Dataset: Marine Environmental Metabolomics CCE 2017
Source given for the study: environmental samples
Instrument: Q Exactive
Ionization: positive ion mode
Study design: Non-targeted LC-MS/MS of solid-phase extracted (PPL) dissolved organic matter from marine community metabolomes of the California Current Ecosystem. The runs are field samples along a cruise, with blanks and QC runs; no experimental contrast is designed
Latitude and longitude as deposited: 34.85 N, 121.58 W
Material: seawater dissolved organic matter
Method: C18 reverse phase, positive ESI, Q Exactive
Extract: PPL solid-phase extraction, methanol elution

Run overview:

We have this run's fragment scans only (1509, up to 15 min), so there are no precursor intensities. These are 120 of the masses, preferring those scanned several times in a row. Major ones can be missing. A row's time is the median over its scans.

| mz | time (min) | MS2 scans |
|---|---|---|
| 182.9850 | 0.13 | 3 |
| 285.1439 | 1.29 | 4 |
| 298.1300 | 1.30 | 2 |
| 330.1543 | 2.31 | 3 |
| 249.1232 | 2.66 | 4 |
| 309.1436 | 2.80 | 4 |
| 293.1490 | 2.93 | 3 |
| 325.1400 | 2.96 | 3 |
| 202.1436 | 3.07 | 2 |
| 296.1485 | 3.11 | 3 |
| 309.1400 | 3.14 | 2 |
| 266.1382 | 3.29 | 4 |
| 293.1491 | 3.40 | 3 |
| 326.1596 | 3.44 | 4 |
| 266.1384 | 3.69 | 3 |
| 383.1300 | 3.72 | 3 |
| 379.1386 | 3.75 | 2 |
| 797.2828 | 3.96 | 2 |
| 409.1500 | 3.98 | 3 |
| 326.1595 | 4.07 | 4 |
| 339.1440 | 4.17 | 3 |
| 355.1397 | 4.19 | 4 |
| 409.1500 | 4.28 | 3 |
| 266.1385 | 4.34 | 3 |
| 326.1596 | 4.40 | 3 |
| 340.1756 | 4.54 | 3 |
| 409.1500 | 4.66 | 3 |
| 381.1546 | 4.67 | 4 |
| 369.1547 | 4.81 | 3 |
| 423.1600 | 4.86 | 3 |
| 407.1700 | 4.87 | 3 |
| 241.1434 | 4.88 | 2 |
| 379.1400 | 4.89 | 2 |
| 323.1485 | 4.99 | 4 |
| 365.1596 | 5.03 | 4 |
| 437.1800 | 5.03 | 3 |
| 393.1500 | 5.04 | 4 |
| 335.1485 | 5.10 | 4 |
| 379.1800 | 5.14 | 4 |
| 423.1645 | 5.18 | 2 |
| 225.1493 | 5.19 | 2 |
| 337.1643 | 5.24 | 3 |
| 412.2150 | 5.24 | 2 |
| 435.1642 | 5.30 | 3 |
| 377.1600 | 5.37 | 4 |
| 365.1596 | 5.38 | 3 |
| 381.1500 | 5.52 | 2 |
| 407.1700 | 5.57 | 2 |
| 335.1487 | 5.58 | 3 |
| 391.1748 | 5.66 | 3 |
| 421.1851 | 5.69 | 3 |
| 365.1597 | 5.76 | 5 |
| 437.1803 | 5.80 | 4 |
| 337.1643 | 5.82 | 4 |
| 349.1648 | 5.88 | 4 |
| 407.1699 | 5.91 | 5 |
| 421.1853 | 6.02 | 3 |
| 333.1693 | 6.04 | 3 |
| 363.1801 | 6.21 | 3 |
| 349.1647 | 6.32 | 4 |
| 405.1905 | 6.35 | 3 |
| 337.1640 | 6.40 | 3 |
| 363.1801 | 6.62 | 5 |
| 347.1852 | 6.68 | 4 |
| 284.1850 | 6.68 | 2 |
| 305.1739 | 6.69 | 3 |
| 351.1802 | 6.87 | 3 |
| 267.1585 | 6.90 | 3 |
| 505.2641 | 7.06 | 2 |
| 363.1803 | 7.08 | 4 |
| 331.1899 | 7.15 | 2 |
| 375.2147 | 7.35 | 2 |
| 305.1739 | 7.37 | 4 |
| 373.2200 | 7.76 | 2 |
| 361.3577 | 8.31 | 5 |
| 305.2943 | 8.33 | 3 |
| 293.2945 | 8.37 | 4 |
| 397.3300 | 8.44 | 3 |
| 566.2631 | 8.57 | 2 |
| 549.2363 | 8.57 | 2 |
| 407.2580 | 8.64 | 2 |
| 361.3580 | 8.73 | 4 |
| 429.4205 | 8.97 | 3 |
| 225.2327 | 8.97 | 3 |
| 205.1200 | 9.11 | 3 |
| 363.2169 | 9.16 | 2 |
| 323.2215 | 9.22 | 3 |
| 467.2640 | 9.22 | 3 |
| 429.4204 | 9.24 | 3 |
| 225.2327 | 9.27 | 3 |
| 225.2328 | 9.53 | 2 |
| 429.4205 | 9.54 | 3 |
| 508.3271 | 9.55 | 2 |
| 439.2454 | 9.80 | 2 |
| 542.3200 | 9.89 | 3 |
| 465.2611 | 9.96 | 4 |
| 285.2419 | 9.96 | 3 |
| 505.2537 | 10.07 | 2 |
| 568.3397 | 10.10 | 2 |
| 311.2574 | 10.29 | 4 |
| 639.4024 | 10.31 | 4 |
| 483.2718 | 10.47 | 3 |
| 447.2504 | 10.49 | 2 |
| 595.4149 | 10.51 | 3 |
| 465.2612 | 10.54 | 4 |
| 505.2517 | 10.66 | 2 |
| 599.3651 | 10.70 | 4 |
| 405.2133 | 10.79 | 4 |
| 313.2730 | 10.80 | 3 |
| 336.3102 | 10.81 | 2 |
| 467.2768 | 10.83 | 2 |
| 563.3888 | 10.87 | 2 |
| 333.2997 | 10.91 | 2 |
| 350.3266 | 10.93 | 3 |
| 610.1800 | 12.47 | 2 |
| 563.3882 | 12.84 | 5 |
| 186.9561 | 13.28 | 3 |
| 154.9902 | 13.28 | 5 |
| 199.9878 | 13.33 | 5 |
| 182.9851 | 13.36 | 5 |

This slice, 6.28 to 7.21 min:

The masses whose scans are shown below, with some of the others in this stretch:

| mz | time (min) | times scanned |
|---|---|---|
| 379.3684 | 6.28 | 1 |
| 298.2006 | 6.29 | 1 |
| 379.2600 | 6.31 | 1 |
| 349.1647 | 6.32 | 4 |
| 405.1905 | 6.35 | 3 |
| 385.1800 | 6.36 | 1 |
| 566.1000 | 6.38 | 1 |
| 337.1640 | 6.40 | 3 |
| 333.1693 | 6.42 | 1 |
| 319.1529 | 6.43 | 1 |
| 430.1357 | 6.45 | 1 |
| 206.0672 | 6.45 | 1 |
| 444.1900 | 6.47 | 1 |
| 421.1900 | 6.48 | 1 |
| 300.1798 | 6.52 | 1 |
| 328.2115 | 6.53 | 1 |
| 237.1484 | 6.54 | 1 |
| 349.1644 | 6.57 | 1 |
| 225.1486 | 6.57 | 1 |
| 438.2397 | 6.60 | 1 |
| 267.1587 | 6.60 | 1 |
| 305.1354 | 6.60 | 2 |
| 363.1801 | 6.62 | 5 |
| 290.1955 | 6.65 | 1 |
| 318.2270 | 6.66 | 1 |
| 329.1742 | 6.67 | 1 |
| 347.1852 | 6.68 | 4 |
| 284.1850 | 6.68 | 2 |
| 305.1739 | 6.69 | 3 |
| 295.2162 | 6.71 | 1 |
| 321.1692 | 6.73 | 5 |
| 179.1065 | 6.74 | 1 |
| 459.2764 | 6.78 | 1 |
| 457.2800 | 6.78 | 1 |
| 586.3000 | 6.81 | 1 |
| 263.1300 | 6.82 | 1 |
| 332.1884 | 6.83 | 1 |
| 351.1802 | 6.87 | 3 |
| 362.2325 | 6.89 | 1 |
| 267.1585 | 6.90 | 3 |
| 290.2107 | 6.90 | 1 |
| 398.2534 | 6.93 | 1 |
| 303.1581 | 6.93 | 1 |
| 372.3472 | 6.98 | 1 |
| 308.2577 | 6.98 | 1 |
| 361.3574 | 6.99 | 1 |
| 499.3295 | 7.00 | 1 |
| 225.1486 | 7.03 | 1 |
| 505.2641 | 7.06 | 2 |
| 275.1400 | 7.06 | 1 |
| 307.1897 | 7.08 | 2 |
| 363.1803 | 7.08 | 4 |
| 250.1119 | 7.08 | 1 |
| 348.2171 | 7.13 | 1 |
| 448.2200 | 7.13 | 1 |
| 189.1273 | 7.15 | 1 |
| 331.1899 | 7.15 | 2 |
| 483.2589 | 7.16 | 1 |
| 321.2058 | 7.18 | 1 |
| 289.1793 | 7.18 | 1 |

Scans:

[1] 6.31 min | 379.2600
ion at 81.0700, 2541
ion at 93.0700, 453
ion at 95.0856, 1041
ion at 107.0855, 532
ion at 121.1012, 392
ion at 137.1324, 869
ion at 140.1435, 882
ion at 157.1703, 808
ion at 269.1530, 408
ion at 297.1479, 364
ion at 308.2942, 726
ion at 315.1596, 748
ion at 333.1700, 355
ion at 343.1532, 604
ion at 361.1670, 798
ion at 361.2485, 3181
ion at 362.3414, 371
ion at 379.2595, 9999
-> Assigned ions: 361.2485 C21H33N2O3+, 95.0856 C7H11+, 81.0700 C6H9+. Tentative composition C21H35N2O4+.

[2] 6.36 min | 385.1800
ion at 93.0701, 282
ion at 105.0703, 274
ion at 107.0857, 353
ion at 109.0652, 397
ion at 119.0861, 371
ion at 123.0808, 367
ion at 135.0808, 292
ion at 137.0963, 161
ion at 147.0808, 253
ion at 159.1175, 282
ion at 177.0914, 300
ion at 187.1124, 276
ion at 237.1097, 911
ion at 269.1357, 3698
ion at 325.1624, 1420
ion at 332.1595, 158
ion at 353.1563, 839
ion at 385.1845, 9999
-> Fragments with one fitting formula: 135.0808 C9H11O+, 123.0808 C8H11O+, 119.0861 C9H11+, 109.0652 C7H9O+, 107.0857 C8H11+. No confident formula. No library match.

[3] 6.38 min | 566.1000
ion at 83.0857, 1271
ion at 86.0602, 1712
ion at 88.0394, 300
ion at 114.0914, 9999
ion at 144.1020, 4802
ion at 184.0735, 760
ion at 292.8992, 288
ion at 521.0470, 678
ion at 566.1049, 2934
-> Fragments with one fitting formula: 144.1020 C7H14NO2+, 114.0914 C6H12NO+, 86.0602 C4H8NO+, 83.0857 C6H11+. No confident formula. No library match.

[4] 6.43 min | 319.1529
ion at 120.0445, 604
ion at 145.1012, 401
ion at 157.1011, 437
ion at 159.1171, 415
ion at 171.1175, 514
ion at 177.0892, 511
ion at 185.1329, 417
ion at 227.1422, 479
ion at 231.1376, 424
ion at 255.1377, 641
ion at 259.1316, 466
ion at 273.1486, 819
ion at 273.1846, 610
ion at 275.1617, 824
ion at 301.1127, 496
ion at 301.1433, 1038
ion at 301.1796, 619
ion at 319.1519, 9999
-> Mass differences fit H2O to 301.1433, CH2O2 to 273.1486, C2H4O2 to 259.1316, CH2O2 + H2O to 255.1377. Fragments with one fitting formula: 159.1171 C12H15+, 157.1011 C12H13+. No confident formula. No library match.

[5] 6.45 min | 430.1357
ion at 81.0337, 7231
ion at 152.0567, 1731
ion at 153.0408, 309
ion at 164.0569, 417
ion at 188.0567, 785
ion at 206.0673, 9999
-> Fragments with one fitting formula: 81.0337 C5H5O+. No confident formula. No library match.

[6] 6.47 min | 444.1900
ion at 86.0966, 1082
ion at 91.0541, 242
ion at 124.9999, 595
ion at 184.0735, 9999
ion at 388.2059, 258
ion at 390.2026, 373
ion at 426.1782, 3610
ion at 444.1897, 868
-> Fragments with one fitting formula: 86.0966 C5H12N+. Ranked ion formulas (unconfirmed): C16H37ClNNaO7P+ 0.44; C19H31N3O7P+ 0.12. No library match.

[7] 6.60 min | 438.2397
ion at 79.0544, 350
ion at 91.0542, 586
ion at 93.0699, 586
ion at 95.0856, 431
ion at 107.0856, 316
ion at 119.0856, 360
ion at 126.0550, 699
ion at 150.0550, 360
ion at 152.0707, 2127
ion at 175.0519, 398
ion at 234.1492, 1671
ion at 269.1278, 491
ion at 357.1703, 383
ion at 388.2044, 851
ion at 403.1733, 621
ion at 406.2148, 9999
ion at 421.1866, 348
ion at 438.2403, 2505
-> Mass differences fit CH4O to 406.2148. Fragments with one fitting formula: 152.0707 C8H10NO2+, 126.0550 C6H8NO2+, 93.0699 C7H9+, 91.0542 C7H7+. Ranked ion formulas (unconfirmed): C23H37NO5P+ 0.09. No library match.

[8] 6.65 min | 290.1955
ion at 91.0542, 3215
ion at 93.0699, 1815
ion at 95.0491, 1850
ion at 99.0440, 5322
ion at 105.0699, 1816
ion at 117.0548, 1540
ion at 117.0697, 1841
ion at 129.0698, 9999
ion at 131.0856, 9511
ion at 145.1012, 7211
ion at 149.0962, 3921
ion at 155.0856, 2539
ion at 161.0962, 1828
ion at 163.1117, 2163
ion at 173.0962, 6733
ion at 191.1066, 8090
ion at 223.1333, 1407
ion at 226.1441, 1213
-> Fragments with one fitting formula: 131.0856 C10H11+, 129.0698 C10H9+, 117.0697 C9H9+, 99.0440 C5H7O2+, 91.0542 C7H7+. Often a marker: 91.0542 (benzyl or tropylium); isomers are possible. Ranked ion formulas (unconfirmed): C14H28NO5+ 0.56. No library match.

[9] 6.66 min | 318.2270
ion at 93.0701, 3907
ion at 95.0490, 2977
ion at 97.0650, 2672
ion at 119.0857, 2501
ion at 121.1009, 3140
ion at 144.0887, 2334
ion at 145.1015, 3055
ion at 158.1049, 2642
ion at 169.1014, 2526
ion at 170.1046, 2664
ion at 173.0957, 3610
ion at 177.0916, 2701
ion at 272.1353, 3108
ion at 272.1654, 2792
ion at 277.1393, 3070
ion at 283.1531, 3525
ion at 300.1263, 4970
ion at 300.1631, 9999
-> Fragments with one fitting formula: 119.0857 C9H11+, 97.0650 C6H9O+, 95.0490 C6H7O+, 93.0701 C7H9+. No confident formula. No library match.

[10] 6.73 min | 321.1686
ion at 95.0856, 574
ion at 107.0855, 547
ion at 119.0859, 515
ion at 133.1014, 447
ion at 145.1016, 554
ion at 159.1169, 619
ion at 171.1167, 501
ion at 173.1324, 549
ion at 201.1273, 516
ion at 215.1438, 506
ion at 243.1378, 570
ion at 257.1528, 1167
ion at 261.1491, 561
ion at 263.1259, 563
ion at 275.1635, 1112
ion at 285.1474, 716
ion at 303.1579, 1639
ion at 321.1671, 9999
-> Mass differences fit H2O to 303.1579, 2 H2O to 285.1474, CH2O2 to 275.1635, CH2O2 + H2O to 257.1528. Fragments with one fitting formula: 173.1324 C13H17+, 159.1169 C12H15+, 119.0859 C9H11+, 107.0855 C8H11+, 95.0856 C7H11+. No confident formula. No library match.

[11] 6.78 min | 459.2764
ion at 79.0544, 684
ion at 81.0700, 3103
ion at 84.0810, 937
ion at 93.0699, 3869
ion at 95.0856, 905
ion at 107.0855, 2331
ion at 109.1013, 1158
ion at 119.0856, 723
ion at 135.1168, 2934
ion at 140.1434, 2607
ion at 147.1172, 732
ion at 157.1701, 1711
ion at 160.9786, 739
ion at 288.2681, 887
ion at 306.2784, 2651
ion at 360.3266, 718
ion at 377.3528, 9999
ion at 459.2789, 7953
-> Fragments with one fitting formula: 140.1434 C9H18N+, 135.1168 C10H15+, 107.0855 C8H11+, 93.0699 C7H9+, 81.0700 C6H9+. No confident formula. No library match.

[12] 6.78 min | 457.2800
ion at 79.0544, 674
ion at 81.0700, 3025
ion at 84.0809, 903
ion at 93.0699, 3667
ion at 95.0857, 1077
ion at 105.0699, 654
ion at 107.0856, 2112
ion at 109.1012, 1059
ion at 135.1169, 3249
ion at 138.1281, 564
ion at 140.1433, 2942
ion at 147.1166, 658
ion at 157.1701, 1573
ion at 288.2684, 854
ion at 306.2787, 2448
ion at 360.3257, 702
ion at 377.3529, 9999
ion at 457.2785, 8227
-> Fragments with one fitting formula: 140.1433 C9H18N+, 135.1169 C10H15+, 107.0856 C8H11+, 93.0699 C7H9+, 81.0700 C6H9+. No confident formula. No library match.

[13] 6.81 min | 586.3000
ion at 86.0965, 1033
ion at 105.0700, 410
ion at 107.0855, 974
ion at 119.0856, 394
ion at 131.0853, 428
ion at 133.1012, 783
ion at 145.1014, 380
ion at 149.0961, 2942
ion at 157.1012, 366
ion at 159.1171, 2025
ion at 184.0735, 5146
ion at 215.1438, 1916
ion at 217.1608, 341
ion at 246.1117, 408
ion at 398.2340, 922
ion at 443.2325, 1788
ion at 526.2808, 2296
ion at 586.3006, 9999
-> Mass differences fit C2H4O2 to 526.2808. Fragments with one fitting formula: 159.1171 C12H15+, 149.0961 C10H13O+, 131.0853 C10H11+, 107.0855 C8H11+, 86.0965 C5H12N+. No confident formula. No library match.

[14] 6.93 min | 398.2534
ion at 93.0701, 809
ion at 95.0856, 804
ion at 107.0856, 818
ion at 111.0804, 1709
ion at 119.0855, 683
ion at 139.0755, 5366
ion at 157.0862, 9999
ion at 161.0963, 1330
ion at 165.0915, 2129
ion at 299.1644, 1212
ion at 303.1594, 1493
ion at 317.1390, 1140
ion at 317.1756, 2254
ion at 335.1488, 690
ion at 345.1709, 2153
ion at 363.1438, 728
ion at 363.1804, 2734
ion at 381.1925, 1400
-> Assigned ions: 317.1756 C19H25O4+, 165.0915 C10H13O2+, 157.0862 C8H13O3+, 139.0755 C8H11O2+. Tentative composition C21H36NO6+.

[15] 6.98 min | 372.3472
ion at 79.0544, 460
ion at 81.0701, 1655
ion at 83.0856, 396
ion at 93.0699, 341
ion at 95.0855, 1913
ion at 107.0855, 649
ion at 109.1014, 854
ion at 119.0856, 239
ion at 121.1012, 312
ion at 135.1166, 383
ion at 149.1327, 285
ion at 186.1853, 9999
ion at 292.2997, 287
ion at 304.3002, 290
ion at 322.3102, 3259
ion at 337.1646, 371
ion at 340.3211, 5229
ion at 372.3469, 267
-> Mass differences fit CH4O to 340.3211. A weak lead: Cer 22:0;O2, C22H45NO3, [M+H]+.

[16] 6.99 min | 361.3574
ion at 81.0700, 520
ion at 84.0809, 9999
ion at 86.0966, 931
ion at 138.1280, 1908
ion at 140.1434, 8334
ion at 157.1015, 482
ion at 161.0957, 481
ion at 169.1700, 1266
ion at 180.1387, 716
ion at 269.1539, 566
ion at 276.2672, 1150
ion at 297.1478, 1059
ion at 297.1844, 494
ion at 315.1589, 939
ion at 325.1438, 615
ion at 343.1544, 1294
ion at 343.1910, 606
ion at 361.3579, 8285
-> Likely formula C24H44N2 ([M+H]+, ion C24H45N2+).

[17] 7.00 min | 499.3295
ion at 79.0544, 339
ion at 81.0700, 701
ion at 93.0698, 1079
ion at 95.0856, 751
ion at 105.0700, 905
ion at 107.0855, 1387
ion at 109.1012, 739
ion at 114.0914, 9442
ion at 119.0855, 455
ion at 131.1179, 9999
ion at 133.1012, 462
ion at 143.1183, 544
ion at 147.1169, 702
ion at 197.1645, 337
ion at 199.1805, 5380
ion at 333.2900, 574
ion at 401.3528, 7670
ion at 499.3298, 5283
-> Mass differences fit H3PO4 to 401.3528. Fragments with one fitting formula: 131.1179 C6H15N2O+, 114.0914 C6H12NO+, 107.0855 C8H11+, 105.0700 C8H9+, 93.0698 C7H9+. Ranked ion formulas (unconfirmed): C26H48N2O5P+ 0.35. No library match.

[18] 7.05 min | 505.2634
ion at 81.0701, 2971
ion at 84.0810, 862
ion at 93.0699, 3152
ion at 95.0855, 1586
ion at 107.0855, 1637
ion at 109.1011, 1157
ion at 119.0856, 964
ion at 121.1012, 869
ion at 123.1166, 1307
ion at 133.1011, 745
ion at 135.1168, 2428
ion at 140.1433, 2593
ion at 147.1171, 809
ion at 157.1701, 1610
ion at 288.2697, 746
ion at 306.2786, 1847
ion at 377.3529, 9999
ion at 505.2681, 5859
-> Fragments with one fitting formula: 140.1433 C9H18N+, 135.1168 C10H15+, 107.0855 C8H11+, 93.0699 C7H9+, 81.0701 C6H9+. No confident formula. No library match.

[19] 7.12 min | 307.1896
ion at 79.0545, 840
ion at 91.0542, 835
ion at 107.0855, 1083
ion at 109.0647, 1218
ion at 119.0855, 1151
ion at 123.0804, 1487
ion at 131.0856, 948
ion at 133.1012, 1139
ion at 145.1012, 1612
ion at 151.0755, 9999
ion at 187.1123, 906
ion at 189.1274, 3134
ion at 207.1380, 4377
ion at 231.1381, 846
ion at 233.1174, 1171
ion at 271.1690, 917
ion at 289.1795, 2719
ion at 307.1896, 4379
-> Assigned ions: 289.1795 C18H25O3+, 207.1380 C13H19O2+, 189.1274 C13H17O+, 151.0755 C9H11O2+, 123.0804 C8H11O+, 109.0647 C7H9O+. The ion is C18H27O4+.

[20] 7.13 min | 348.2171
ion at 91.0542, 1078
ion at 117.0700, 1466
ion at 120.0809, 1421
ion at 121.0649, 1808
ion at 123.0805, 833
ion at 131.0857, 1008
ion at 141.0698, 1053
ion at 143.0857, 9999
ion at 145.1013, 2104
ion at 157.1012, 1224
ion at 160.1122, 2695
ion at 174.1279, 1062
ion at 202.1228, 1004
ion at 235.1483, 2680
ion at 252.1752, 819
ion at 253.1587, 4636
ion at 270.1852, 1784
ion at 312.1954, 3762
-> The ion is C20H30NO4+.

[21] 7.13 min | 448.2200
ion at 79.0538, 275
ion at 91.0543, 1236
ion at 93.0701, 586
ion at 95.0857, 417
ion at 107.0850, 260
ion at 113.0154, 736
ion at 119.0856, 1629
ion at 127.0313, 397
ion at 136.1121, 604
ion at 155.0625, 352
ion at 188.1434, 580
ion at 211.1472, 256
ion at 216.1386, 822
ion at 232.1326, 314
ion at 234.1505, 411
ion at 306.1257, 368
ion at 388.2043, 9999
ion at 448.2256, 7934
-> Fragments with one fitting formula: 136.1121 C9H14N+, 119.0856 C9H11+, 93.0701 C7H9+, 91.0543 C7H7+. No confident formula. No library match.

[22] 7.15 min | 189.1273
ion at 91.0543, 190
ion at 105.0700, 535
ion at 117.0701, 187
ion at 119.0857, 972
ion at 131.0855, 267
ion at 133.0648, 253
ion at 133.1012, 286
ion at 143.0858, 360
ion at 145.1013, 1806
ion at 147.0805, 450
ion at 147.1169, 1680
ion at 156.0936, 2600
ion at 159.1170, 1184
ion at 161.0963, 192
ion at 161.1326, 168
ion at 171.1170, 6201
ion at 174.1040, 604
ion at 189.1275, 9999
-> Fragments: 171.1170 C13H15+, 147.1169 C11H15+. The ion is C13H17O+.

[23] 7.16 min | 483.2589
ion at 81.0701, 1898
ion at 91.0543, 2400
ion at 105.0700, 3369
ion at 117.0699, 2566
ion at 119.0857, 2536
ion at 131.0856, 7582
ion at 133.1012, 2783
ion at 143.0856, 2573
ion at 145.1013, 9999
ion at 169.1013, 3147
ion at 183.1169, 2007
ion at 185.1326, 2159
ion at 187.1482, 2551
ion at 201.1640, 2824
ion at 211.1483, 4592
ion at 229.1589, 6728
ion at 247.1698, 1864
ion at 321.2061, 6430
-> Fragment formulas: 321.2061 C19H29O4+, 229.1589 C16H21O+, 211.1483 C16H19+, 131.0856 C10H11+. The ion is C25H39O9+.

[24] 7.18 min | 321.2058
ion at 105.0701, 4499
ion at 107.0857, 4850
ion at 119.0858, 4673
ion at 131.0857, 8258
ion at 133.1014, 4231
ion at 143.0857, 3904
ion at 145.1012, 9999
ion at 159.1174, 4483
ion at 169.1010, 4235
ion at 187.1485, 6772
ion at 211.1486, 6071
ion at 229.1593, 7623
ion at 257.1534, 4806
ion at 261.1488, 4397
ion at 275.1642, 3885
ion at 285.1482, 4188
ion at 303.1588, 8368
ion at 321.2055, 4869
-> The ion is C19H29O4+.

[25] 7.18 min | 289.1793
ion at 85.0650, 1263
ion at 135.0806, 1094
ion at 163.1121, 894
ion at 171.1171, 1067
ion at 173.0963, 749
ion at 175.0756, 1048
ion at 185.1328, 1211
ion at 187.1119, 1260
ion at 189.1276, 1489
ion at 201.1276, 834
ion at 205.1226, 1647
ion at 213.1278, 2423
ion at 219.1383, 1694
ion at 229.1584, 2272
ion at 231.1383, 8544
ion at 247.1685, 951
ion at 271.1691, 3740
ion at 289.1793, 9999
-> The ion is C18H25O3+.

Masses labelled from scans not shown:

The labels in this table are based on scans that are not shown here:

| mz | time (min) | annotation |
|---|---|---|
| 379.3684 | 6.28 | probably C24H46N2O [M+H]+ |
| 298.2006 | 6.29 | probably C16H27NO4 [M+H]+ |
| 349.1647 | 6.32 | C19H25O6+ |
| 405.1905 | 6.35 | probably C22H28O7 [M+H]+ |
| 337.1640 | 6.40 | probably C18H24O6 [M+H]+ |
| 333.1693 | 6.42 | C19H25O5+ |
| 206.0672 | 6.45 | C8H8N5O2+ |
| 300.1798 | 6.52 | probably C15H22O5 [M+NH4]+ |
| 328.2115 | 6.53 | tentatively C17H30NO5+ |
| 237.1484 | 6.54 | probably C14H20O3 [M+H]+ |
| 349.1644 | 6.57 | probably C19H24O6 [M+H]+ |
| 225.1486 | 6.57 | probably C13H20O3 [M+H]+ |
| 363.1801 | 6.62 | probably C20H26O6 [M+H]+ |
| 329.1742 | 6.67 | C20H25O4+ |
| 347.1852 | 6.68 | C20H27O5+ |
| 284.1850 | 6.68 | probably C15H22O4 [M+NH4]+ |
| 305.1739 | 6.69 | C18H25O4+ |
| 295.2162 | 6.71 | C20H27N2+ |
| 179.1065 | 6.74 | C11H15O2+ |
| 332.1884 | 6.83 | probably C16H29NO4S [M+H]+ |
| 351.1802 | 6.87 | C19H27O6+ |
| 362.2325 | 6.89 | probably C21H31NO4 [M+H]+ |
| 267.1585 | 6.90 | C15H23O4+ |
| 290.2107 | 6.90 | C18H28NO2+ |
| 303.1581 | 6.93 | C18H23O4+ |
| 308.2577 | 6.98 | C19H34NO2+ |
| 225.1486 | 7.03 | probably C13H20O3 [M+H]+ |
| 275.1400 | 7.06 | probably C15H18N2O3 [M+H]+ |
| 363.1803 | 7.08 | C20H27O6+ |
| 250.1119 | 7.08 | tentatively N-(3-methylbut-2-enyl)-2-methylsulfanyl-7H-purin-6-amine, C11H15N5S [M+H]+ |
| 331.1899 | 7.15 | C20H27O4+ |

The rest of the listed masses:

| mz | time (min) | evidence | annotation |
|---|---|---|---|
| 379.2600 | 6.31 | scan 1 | tentatively C21H35N2O4+ |
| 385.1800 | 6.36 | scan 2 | not assigned |
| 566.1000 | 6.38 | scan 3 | not assigned |
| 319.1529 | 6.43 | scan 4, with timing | probably [M+H-H2O]+ of the molecule that gives 337.1640 (C18H24O6) |
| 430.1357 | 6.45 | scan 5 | not assigned |
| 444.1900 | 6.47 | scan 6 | not assigned |
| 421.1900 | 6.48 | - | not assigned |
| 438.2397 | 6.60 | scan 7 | not assigned |
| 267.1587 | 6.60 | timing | probably [M+H]+ of the molecule that gives 284.1850 (C15H22O4) |
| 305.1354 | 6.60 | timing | probably [M+Na]+ of the molecule that gives 300.1798 (C15H22O5) |
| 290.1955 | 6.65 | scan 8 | not assigned |
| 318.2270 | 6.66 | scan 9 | not assigned |
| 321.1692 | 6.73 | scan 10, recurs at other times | not assigned (perhaps background, or a peak's tail) |
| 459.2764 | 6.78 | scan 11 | not assigned |
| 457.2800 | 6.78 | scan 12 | not assigned |
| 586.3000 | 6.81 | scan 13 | not assigned |
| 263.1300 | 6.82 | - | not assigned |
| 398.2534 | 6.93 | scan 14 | tentatively C21H36NO6+ |
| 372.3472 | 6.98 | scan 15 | tentatively Cer 22:0;O2, C22H45NO3 [M+H]+ |
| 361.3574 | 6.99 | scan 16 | probably C24H44N2 [M+H]+ |
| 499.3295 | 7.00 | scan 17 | not assigned |
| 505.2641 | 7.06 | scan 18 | not assigned |
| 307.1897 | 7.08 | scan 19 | C18H27O4+ |
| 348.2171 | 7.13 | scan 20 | C20H30NO4+ |
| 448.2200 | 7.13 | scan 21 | not assigned |
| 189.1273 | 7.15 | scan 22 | C13H17O+ |
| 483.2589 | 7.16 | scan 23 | C25H39O9+ |
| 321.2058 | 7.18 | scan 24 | C19H29O4+ |
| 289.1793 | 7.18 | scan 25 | C18H25O3+ |

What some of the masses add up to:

- At 6.40 min, 2 masses probably come from one molecule, C18H24O6: 337.1640 [M+H]+ and 319.1529 [M+H-H2O]+.
- At 6.52 min, 2 masses probably come from one molecule, C15H22O5: 300.1798 [M+NH4]+ and 305.1354 [M+Na]+.
- At 6.68 min, 2 masses probably come from one molecule, C15H22O4: 284.1850 [M+NH4]+ and 267.1587 [M+H]+.